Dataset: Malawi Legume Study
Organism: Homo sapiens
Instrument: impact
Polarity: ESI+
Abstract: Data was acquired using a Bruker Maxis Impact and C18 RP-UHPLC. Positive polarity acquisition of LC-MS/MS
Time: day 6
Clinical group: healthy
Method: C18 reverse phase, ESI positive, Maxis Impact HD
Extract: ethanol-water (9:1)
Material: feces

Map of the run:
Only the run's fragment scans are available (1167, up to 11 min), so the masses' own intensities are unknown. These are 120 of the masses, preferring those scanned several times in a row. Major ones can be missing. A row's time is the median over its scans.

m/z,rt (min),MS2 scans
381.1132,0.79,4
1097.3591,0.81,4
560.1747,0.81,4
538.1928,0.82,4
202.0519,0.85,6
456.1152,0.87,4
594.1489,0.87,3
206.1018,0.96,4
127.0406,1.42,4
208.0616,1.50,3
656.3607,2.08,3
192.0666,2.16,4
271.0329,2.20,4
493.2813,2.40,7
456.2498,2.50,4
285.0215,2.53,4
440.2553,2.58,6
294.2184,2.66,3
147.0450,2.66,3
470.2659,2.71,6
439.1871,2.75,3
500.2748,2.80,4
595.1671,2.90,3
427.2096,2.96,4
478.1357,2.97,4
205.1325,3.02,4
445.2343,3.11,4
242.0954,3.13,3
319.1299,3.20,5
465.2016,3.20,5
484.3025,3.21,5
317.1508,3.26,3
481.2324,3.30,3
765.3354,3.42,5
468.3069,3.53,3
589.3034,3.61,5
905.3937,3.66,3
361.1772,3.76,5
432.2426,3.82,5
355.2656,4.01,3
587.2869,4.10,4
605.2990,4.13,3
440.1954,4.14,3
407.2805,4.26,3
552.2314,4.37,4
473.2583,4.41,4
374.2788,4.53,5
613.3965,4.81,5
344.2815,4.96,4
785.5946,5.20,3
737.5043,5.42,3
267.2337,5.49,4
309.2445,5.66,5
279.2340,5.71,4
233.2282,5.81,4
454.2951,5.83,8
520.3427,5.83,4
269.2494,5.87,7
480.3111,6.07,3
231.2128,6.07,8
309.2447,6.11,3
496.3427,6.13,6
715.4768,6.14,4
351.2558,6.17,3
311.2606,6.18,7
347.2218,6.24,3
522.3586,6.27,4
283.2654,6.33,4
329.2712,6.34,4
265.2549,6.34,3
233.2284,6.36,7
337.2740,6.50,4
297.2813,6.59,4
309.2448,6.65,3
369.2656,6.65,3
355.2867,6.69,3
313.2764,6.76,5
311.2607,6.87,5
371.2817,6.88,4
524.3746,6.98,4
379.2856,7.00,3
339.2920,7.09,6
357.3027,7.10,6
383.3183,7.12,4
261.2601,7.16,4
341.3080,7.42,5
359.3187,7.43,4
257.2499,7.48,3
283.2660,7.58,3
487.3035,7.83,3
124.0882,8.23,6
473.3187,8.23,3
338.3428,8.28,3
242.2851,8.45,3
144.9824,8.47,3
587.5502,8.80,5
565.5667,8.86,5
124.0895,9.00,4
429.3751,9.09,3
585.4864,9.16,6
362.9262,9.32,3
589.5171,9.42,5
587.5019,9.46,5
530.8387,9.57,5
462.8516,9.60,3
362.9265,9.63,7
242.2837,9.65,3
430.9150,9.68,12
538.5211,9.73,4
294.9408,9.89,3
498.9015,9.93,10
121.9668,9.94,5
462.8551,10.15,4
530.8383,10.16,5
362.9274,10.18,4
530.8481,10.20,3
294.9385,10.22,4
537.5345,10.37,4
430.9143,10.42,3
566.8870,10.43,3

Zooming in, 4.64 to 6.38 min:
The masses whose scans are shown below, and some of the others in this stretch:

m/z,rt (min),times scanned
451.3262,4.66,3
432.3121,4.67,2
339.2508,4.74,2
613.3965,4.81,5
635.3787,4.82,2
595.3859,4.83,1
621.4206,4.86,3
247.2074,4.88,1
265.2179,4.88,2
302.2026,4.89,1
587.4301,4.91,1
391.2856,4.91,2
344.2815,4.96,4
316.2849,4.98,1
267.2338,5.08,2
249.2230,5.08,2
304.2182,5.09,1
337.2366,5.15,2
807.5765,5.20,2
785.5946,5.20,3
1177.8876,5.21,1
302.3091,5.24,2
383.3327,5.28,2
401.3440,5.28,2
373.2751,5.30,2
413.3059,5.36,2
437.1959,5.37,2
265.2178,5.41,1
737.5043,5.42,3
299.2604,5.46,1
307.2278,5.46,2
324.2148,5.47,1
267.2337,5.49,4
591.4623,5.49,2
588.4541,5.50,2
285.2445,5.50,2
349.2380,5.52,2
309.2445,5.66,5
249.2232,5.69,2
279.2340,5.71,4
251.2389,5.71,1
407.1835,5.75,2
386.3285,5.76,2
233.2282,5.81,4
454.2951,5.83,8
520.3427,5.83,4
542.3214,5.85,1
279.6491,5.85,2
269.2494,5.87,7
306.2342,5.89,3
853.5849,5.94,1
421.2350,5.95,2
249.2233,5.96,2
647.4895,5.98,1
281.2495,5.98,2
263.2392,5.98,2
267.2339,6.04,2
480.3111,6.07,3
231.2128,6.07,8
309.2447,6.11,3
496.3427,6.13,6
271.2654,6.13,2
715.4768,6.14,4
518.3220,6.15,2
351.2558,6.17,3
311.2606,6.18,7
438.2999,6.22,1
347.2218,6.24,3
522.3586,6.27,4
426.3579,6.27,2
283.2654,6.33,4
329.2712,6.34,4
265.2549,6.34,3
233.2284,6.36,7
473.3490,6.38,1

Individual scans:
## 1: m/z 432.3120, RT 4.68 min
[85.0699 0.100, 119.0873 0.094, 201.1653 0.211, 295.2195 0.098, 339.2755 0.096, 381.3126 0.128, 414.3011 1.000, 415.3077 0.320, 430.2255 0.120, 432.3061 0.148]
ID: Composition C26H42NO4+; not identified further.
Peak formulas, by exact mass:
  119.0873: C9H11+
  201.1653: C15H21+
  414.3011: C26H40NO3+ (loss of H2O)
  415.3077: C26H41NO3+•

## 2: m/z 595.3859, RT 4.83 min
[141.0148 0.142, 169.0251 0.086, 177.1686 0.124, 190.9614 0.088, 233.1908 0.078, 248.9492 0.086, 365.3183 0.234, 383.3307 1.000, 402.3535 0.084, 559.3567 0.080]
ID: Composition C33H55O9+; not identified further. Likely class: Steroids and steroid derivatives.
Peak formulas, by exact mass:
  233.1908: C16H25O+
  383.3307: C27H43O+

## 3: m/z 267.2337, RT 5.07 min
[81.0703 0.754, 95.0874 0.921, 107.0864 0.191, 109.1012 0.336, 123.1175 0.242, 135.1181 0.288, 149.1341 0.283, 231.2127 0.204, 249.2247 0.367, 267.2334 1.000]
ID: Composition C17H31O2+; not identified further.
Peak formulas, by exact mass:
  81.0703: C6H9+ (loss of C11H22O2)
  95.0874: C7H11+ (loss of C10H20O2)
  107.0864: C8H11+ (loss of C9H20O2)
  109.1012: C8H13+ (loss of C9H18O2)
  123.1175: C9H15+ (loss of C8H16O2)
  135.1181: C10H15+ (loss of C7H16O2)
  149.1341: C11H17+ (loss of C6H14O2)
  231.2127: C17H27+ (loss of 2 H2O)
  249.2247: C17H29O+ (loss of H2O)
  267.2334: precursor

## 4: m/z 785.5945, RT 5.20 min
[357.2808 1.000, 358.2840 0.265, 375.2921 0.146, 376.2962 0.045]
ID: Composition C48H81O8+; not identified further. Likely class: Steroids and steroid derivatives.
Peak formulas, by exact mass:
  357.2808: C24H37O2+
  375.2921: C24H39O3+

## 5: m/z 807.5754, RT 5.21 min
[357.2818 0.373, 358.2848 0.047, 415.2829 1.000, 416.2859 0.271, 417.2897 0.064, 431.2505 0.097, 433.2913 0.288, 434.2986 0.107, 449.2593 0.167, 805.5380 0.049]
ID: Composition C48H80NaO8+; not identified further. Likely class: Steroids and steroid derivatives.
Peak formulas, by exact mass:
  357.2818: C24H37O2+
  415.2829: C24H40NaO4+
  449.2593: C25H37O7+

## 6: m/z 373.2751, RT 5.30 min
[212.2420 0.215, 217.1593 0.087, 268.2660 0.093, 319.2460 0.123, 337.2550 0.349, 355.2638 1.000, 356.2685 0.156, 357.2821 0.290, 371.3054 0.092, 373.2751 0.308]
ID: Composition C24H37O3+; not identified further. Likely class: Steroids and steroid derivatives.
Peak formulas, by exact mass:
  217.1593: C15H21O+ (loss of C9H16O2)
  319.2460: C24H31+ (loss of 3 H2O)
  337.2550: C24H33O+ (loss of 2 H2O)
  355.2638: C24H35O2+ (loss of H2O)
  373.2751: precursor

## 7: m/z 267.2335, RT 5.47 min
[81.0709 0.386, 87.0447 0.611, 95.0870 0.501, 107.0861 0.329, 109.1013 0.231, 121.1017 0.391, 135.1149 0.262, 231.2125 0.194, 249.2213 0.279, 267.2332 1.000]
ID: Composition C17H31O2+; not identified further.
Peak formulas, by exact mass:
  81.0709: C6H9+ (loss of C11H22O2)
  87.0447: C4H7O2+ (loss of C13H24)
  95.0870: C7H11+ (loss of C10H20O2)
  107.0861: C8H11+ (loss of C9H20O2)
  109.1013: C8H13+ (loss of C9H18O2)
  121.1017: C9H13+ (loss of C8H18O2)
  231.2125: C17H27+ (loss of 2 H2O)
  249.2213: C17H29O+ (loss of H2O)
  267.2332: precursor

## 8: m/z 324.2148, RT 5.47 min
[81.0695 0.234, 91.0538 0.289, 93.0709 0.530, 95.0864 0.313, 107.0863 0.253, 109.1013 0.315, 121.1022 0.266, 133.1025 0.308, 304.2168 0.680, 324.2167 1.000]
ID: Low-mass fragments fit 121.1022 C9H13+, 107.0863 C8H11+, 95.0864 C7H11+, 93.0709 C7H9+. No formula scored well. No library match.

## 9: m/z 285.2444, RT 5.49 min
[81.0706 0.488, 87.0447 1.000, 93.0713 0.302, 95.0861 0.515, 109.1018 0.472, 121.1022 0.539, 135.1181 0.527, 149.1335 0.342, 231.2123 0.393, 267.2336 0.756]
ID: Composition C17H33O3+; not identified further.
Peak formulas, by exact mass:
  81.0706: C6H9+
  87.0447: C4H7O2+ (loss of C13H26O)
  93.0713: C7H9+
  95.0861: C7H11+ (loss of C10H22O3)
  109.1018: C8H13+ (loss of C9H20O3)
  121.1022: C9H13+
  135.1181: C10H15+
  149.1335: C11H17+
  231.2123: C17H27+ (loss of 3 H2O)
  267.2336: C17H31O2+ (loss of H2O)
Possible structures for C17H32O3 [M+H]+ (probability):
  heptadeca-6,16-diene-1,2,4-triol, C=CCCCCCCCCC=CCC(O)CC(O)CO (0.21)
  something else (0.79)

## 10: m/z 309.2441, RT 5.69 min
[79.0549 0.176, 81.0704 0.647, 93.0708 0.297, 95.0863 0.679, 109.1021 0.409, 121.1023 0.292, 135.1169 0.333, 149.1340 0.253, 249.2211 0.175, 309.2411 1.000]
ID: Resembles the [M+H-H2O]+ spectrum of Avocadene 2-acetate (C=CCCCCCCCCCCCC(O)CC(CO)OC(C)=O, m/z 311.2581); the precursor differs by -H2. (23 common, 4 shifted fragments) Ion formula C19H33O3+. The formula is firmer than the structure.
Peak formulas, by exact mass:
  79.0549: C6H7+
  81.0704: C6H9+
  93.0708: C7H9+
  95.0863: C7H11+
  109.1021: C8H13+
  121.1023: C9H13+ (loss of C10H20O3)
  135.1169: C10H15+ (loss of C9H18O3)
  149.1340: C11H17+ (loss of C8H16O3)
  249.2211: C17H29O+ (loss of C2H4O2)

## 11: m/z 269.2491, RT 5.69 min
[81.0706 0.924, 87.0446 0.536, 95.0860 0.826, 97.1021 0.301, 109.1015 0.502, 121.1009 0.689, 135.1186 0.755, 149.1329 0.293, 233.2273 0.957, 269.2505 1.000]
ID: Composition C17H33O2+; not identified further.
Peak formulas, by exact mass:
  81.0706: C6H9+ (loss of C11H24O2)
  87.0446: C4H7O2+ (loss of C13H26)
  95.0860: C7H11+ (loss of C10H22O2)
  97.1021: C7H13+ (loss of C10H20O2)
  109.1015: C8H13+ (loss of C9H20O2)
  121.1009: C9H13+
  135.1186: C10H15+
  233.2273: C17H29+ (loss of 2 H2O)
  269.2505: precursor

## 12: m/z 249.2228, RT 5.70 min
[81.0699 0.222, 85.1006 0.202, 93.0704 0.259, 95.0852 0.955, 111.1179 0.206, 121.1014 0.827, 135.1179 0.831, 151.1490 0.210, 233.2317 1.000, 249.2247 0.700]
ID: Ion formula probably C17H29O+.
Peak formulas, by exact mass:
  81.0699: C6H9+ (loss of C11H20O)
  85.1006: C6H13+ (loss of C11H16O)
  93.0704: C7H9+ (loss of C10H20O)
  95.0852: C7H11+ (loss of C10H18O)
  111.1179: C8H15+ (loss of C9H14O)
  121.1014: C9H13+ (loss of C8H16O)
  135.1179: C10H15+ (loss of C7H14O)
  151.1490: C11H19+ (loss of C6H10O)
  249.2247: precursor
Possible structures for C17H28O [M+H]+ (probability):
  CC1CC(C2CC3CC2C(C)C3(C)C)CCC1=O (0.05)
  CC1(C)CCCC2(C)C3CC=CC(O)C3CCC12 (0.04)
  CC1CC(C2CC3CCC2(C)C3(C)C)CCC1=O (0.03)
  CC1(C)CCCC2(C)C(C=CCO)C3CCC2C31 (0.03)
  something else (0.85)

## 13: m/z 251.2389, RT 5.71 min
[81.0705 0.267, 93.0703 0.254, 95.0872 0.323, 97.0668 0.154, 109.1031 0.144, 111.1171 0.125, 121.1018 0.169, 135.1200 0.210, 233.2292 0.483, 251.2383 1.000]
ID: Composition C17H31O+; not identified further.
Peak formulas, by exact mass:
  81.0705: C6H9+ (loss of C11H22O)
  93.0703: C7H9+ (loss of C10H22O)
  95.0872: C7H11+ (loss of C10H20O)
  109.1031: C8H13+ (loss of C9H18O)
  111.1171: C8H15+ (loss of C9H16O)
  121.1018: C9H13+ (loss of C8H18O)
  233.2292: C17H29+ (loss of H2O)
  251.2383: precursor

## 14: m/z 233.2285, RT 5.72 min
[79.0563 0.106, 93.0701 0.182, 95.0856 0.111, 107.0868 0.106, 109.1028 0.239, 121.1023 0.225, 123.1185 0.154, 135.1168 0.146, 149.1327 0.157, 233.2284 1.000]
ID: Ion formula probably C17H29+.
Peak formulas, by exact mass:
  93.0701: C7H9+ (loss of C10H20)
  95.0856: C7H11+ (loss of C10H18)
  107.0868: C8H11+ (loss of C9H18)
  109.1028: C8H13+ (loss of C9H16)
  121.1023: C9H13+ (loss of C8H16)
  123.1185: C9H15+ (loss of C8H14)
  135.1168: C10H15+ (loss of C7H14)
  149.1327: C11H17+ (loss of C6H12)
  233.2284: precursor
Possible structures for C17H28 [M+H]+ (probability):
  C=C1CCC2C(CC3C1CCC3(C)C)C2(C)C (0.07)
  3-(1,5-dimethylcyclohex-2-en-1-yl)spiro[4.4]nonane, CC1CC=CC(C)(C2CCC3(CCCC3)C2)C1 (0.05)
  Aplotaxene, C=CCCCCCC=CCC=CCC=CCC (0.04)
  something else (0.84)

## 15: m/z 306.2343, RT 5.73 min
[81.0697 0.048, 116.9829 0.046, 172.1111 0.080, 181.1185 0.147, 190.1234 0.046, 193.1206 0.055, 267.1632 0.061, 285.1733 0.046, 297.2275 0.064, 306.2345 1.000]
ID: No formula scored well. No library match.

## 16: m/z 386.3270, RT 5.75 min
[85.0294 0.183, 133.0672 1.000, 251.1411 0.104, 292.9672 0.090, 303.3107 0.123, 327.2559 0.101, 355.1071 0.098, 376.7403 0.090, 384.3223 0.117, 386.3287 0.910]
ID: Ion formula probably C22H44NO4+. A better scan would help confirm this.

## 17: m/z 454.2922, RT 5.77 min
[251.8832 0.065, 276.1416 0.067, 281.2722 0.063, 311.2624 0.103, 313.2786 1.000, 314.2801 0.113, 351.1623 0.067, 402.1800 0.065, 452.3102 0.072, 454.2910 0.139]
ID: [M+H]+ of LPE 16:0, C21H44NO7P (rule-based lipid annotation).
Peak formulas, by exact mass:
  311.2624: C19H35O3+
  454.2910: precursor

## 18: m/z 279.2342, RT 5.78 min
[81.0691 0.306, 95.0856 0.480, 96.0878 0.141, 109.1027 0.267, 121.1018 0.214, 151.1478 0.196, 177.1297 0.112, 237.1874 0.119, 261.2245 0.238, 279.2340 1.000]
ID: Composition C18H31O2+; not identified further.

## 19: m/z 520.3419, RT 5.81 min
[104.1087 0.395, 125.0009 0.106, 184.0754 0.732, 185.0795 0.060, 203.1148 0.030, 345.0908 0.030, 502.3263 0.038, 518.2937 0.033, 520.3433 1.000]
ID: Lipid: LPC 18:2 (C26H50NO7P, [M+H]+). The chain is known only by its carbons and double bonds.
Peak formulas, by exact mass:
  104.1087: C5H14NO+
  125.0009: C2H6O4P+
  184.0754: C5H15NO4P+
  520.3433: precursor

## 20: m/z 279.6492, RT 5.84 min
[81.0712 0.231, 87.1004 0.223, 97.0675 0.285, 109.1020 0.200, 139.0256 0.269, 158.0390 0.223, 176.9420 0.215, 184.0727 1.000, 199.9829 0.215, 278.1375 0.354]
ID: No formula scored well. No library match.

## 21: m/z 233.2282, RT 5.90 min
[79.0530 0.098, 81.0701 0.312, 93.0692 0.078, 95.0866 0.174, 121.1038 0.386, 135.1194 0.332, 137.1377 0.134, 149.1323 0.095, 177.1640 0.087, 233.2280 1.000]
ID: Composition C17H29+; not identified further. A better scan would help confirm this.

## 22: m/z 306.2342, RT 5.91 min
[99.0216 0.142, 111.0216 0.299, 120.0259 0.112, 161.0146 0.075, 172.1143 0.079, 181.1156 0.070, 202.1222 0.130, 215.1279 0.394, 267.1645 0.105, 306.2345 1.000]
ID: No formula scored well. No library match.

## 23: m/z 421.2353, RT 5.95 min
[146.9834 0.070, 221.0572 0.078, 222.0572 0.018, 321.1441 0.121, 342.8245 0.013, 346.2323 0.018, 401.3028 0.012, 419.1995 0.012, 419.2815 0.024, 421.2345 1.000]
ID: Tentatively Tri(butoxyethyl)phosphate, CCCCOCCOP(=O)(OCCOCCCC)OCCOCCCC (C18H39O7P, [M+Na]+). Likely class: Organic phosphoric acids and derivatives.
Peak formulas, by exact mass:
  146.9834: C2H5NaO4P+
  321.1441: C12H27NaO6P+ (loss of C6H12O)
  421.2345: precursor
Possible structures for C18H39O7P [M+Na]+ (probability):
  Tri(butoxyethyl)phosphate, CCCCOCCOP(=O)(OCCOCCCC)OCCOCCCC (0.61)
  something else (0.39)

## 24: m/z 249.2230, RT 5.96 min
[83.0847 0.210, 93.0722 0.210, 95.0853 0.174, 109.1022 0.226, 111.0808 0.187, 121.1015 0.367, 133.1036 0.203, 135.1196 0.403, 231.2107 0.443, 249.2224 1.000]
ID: Composition C17H29O+; not identified further.

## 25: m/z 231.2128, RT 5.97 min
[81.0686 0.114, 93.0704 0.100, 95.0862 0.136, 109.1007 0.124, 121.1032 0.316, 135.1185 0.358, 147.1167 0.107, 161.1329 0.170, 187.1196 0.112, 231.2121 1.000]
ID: Ion formula probably C17H27+.
Peak formulas, by exact mass:
  93.0704: C7H9+ (loss of C10H18)
  95.0862: C7H11+ (loss of C10H16)
  109.1007: C8H13+ (loss of C9H14)
  121.1032: C9H13+ (loss of C8H14)
  135.1185: C10H15+ (loss of C7H12)
  147.1167: C11H15+ (loss of C6H12)
  161.1329: C12H17+ (loss of C5H10)
  231.2121: precursor
Possible structures for C17H26 [M+H]+ (probability):
  9,13-dimethyltetracyclo[7.6.0.04,10.010,14]pentadec-13-ene, CC1=C2CC3CCC4CCCCC3(C)C24CC1 (0.07)
  C=CCCC1=C(C)CCC2=C(C)CCCC12C (0.04)
  something else (0.89)

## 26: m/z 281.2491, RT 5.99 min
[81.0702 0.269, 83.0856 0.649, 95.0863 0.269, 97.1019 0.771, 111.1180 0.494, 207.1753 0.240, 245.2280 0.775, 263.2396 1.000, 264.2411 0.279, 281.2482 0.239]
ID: C18H33O2+; most likely C18H32O2 as [M+H]+. No structure assigned. Likely class: Fatty Acyls.
Peak formulas, by exact mass:
  81.0702: C6H9+
  83.0856: C6H11+ (loss of C12H22O2)
  95.0863: C7H11+ (loss of C11H22O2)
  97.1019: C7H13+ (loss of C11H20O2)
  111.1180: C8H15+ (loss of C10H18O2)
  207.1753: C14H23O+ (loss of C4H10O)
  245.2280: C18H29+ (loss of 2 H2O)
  263.2396: C18H31O+ (loss of H2O)
  281.2482: precursor

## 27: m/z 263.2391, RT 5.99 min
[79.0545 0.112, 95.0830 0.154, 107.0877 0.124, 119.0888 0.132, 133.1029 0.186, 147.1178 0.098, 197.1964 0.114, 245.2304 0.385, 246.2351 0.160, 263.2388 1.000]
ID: Elutes with scan 26, and together they fit one molecule, C18H32O2, as [M+H]+ there and [M+H-H2O]+ here. That would make the ion C18H31O+.

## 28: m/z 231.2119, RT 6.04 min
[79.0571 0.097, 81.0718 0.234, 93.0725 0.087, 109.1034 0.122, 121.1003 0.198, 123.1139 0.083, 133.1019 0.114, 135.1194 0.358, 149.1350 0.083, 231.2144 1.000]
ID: Composition C17H27+; not identified further. A better scan would help confirm this.

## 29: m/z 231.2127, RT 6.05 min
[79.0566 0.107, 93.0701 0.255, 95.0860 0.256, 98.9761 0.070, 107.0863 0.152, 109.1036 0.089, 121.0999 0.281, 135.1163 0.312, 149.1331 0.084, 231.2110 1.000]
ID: Composition C17H27+; not identified further. A better scan would help confirm this.

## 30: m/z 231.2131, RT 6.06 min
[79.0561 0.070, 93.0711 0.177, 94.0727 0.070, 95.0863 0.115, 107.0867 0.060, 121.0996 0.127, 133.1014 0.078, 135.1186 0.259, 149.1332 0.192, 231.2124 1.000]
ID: Ion formula probably C17H27+.

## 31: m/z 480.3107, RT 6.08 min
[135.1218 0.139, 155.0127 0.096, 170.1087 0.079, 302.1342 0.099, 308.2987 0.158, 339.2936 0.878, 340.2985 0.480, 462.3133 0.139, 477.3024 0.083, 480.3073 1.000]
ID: lysophosphatidylethanolamine; LPE 18:1; C23H46NO7P; [M+H]+. Double-bond position and branching are not determined.
Peak formulas, by exact mass:
  308.2987: C20H38NO+ (loss of C3H9O6P)
  339.2936: C21H39O3+ (loss of C2H8NO4P)
  480.3073: precursor

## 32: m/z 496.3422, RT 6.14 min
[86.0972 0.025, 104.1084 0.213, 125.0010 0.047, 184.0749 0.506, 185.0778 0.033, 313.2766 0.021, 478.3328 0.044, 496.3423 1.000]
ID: lysophosphatidylcholine; LPC 16:0; C24H50NO7P; [M+H]+.
Peak formulas, by exact mass:
  86.0972: C5H12N+
  104.1084: C5H14NO+
  125.0010: C2H6O4P+
  184.0749: C5H15NO4P+
  313.2766: C19H37O3+ (loss of C5H14NO4P)
  478.3328: C24H49NO6P+ (loss of H2O)
  496.3423: precursor

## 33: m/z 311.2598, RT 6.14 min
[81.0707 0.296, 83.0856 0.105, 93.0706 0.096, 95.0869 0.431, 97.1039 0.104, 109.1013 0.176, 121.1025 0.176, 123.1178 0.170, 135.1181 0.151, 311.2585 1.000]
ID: Composition C19H35O3+; not identified further.
Peak formulas, by exact mass:
  81.0707: C6H9+
  83.0856: C6H11+
  93.0706: C7H9+
  95.0869: C7H11+
  109.1013: C8H13+
  121.1025: C9H13+ (loss of C10H22O3)
  123.1178: C9H15+ (loss of C10H20O3)
  135.1181: C10H15+ (loss of C9H20O3)
  311.2585: precursor

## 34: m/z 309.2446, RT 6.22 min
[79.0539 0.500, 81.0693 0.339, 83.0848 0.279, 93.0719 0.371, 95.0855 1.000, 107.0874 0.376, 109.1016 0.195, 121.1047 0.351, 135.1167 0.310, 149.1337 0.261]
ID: Composition C19H33O3+; not identified further.
Peak formulas, by exact mass:
  79.0539: C6H7+
  81.0693: C6H9+
  95.0855: C7H11+
  107.0874: C8H11+
  109.1016: C8H13+
  135.1167: C10H15+ (loss of C9H18O3)
  149.1337: C11H17+ (loss of C8H16O3)
Possible structures (probability):
  2-oxoheptadeca-4,6-dienyl acetate, CCCCCCCCCCC=CC=CCC(=O)COC(C)=O as [M+H]+ (0.06)
  Avocadyne Acetate, C#CCCCCCCCCCCCC(O)CC(O)COC(C)=O as [M+H-H2O]+ (0.05)
  something else (0.89)

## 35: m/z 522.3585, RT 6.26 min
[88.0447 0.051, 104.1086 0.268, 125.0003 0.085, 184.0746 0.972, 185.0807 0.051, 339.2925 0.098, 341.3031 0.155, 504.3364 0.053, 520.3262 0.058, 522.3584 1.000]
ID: [M+H]+ of LPC 18:1, C26H52NO7P (rule-based lipid annotation).
Peak formulas, by exact mass:
  104.1086: C5H14NO+
  125.0003: C2H6O4P+
  184.0746: C5H15NO4P+
  339.2925: C21H39O3+ (loss of C5H14NO4P)
  522.3584: precursor

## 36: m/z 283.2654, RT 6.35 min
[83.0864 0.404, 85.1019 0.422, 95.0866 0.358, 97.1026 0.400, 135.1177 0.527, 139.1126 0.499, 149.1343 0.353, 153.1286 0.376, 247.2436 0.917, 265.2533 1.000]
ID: Composition C18H35O2+; not identified further.
Peak formulas, by exact mass:
  83.0864: C6H11+
  85.1019: C6H13+ (loss of C12H22O2)
  95.0866: C7H11+ (loss of C11H24O2)
  97.1026: C7H13+ (loss of C11H22O2)
  135.1177: C10H15+
  139.1126: C9H15O+ (loss of C9H20O)
  149.1343: C11H17+
  153.1286: C10H17O+ (loss of C8H18O)
  247.2436: C18H31+ (loss of 2 H2O)
  265.2533: C18H33O+ (loss of H2O)

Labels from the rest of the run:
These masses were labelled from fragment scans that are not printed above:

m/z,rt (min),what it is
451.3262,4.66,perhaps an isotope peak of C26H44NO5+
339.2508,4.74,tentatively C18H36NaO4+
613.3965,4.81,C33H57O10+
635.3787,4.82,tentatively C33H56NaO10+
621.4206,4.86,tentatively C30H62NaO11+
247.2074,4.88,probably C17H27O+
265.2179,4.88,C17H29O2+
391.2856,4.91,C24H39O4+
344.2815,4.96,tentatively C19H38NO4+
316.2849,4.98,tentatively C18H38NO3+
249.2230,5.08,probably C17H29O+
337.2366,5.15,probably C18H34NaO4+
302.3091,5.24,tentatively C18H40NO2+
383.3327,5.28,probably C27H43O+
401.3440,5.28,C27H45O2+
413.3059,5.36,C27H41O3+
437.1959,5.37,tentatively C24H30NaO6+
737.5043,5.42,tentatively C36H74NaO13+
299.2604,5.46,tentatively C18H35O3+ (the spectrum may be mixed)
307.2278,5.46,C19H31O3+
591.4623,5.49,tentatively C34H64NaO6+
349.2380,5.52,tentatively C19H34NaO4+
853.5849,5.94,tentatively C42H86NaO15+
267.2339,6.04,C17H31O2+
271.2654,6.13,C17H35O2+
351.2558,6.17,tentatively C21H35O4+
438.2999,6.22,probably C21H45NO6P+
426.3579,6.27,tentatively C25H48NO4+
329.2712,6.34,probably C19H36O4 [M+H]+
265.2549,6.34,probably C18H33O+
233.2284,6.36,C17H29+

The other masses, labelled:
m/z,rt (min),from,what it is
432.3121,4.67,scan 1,C26H42NO4+
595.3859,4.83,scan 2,C33H55O9+
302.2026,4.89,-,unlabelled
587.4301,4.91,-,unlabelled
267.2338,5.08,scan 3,C17H31O2+
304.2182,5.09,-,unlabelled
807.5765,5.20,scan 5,C48H80NaO8+
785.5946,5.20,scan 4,C48H81O8+
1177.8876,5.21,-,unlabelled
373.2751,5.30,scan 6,C24H37O3+
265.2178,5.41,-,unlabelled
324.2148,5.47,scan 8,unlabelled
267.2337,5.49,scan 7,C17H31O2+
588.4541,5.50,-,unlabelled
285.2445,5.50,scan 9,C17H33O3+
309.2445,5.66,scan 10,C19H33O3+
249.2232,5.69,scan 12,tentatively C17H29O+
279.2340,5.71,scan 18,probably C18H31O2+
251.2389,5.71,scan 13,C17H31O+
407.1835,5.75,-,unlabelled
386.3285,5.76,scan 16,tentatively C22H44NO4+
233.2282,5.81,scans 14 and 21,tentatively C17H29+
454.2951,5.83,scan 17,"LPE 16:0, C21H44NO7P [M+H]+"
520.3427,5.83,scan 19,"LPC 18:2, C26H50NO7P [M+H]+"
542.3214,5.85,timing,probably [M+Na]+ of the molecule that gives 520.3427 (LPC 18:2)
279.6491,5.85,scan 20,unlabelled
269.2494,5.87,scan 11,C17H33O2+
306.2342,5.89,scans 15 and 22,unlabelled
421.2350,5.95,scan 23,"tentatively Tri(butoxyethyl)phosphate, C18H39O7P [M+Na]+, usually a lab contaminant"
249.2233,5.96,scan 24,probably C17H29O+
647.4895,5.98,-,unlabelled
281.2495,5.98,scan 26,probably C18H32O2 [M+H]+
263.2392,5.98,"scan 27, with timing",probably [M+H-H2O]+ of the molecule that gives 281.2495 (C18H32O2)
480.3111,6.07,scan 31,"LPE 18:1, C23H46NO7P [M+H]+"
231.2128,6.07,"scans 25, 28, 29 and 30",tentatively C17H27+
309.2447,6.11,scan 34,C19H33O3+
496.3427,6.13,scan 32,"LPC 16:0, C24H50NO7P [M+H]+"
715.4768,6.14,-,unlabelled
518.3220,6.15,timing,probably [M+Na]+ of the molecule that gives 496.3427 (LPC 16:0)
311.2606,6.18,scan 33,C19H35O3+
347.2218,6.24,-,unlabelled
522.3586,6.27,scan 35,"LPC 18:1, C26H52NO7P [M+H]+"
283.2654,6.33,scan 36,C18H35O2+
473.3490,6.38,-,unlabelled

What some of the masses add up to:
- At 5.83 min, 2 masses probably come from one molecule, LPC 18:2 (C26H50NO7P): 520.3427 [M+H]+ and 542.3214 [M+Na]+.
- At 5.98 min, 2 masses probably come from one molecule, C18H32O2: 281.2495 [M+H]+ and 263.2392 [M+H-H2O]+.
- At 6.13 min, 2 masses probably come from one molecule, LPC 16:0 (C24H50NO7P): 496.3427 [M+H]+ and 518.3220 [M+Na]+.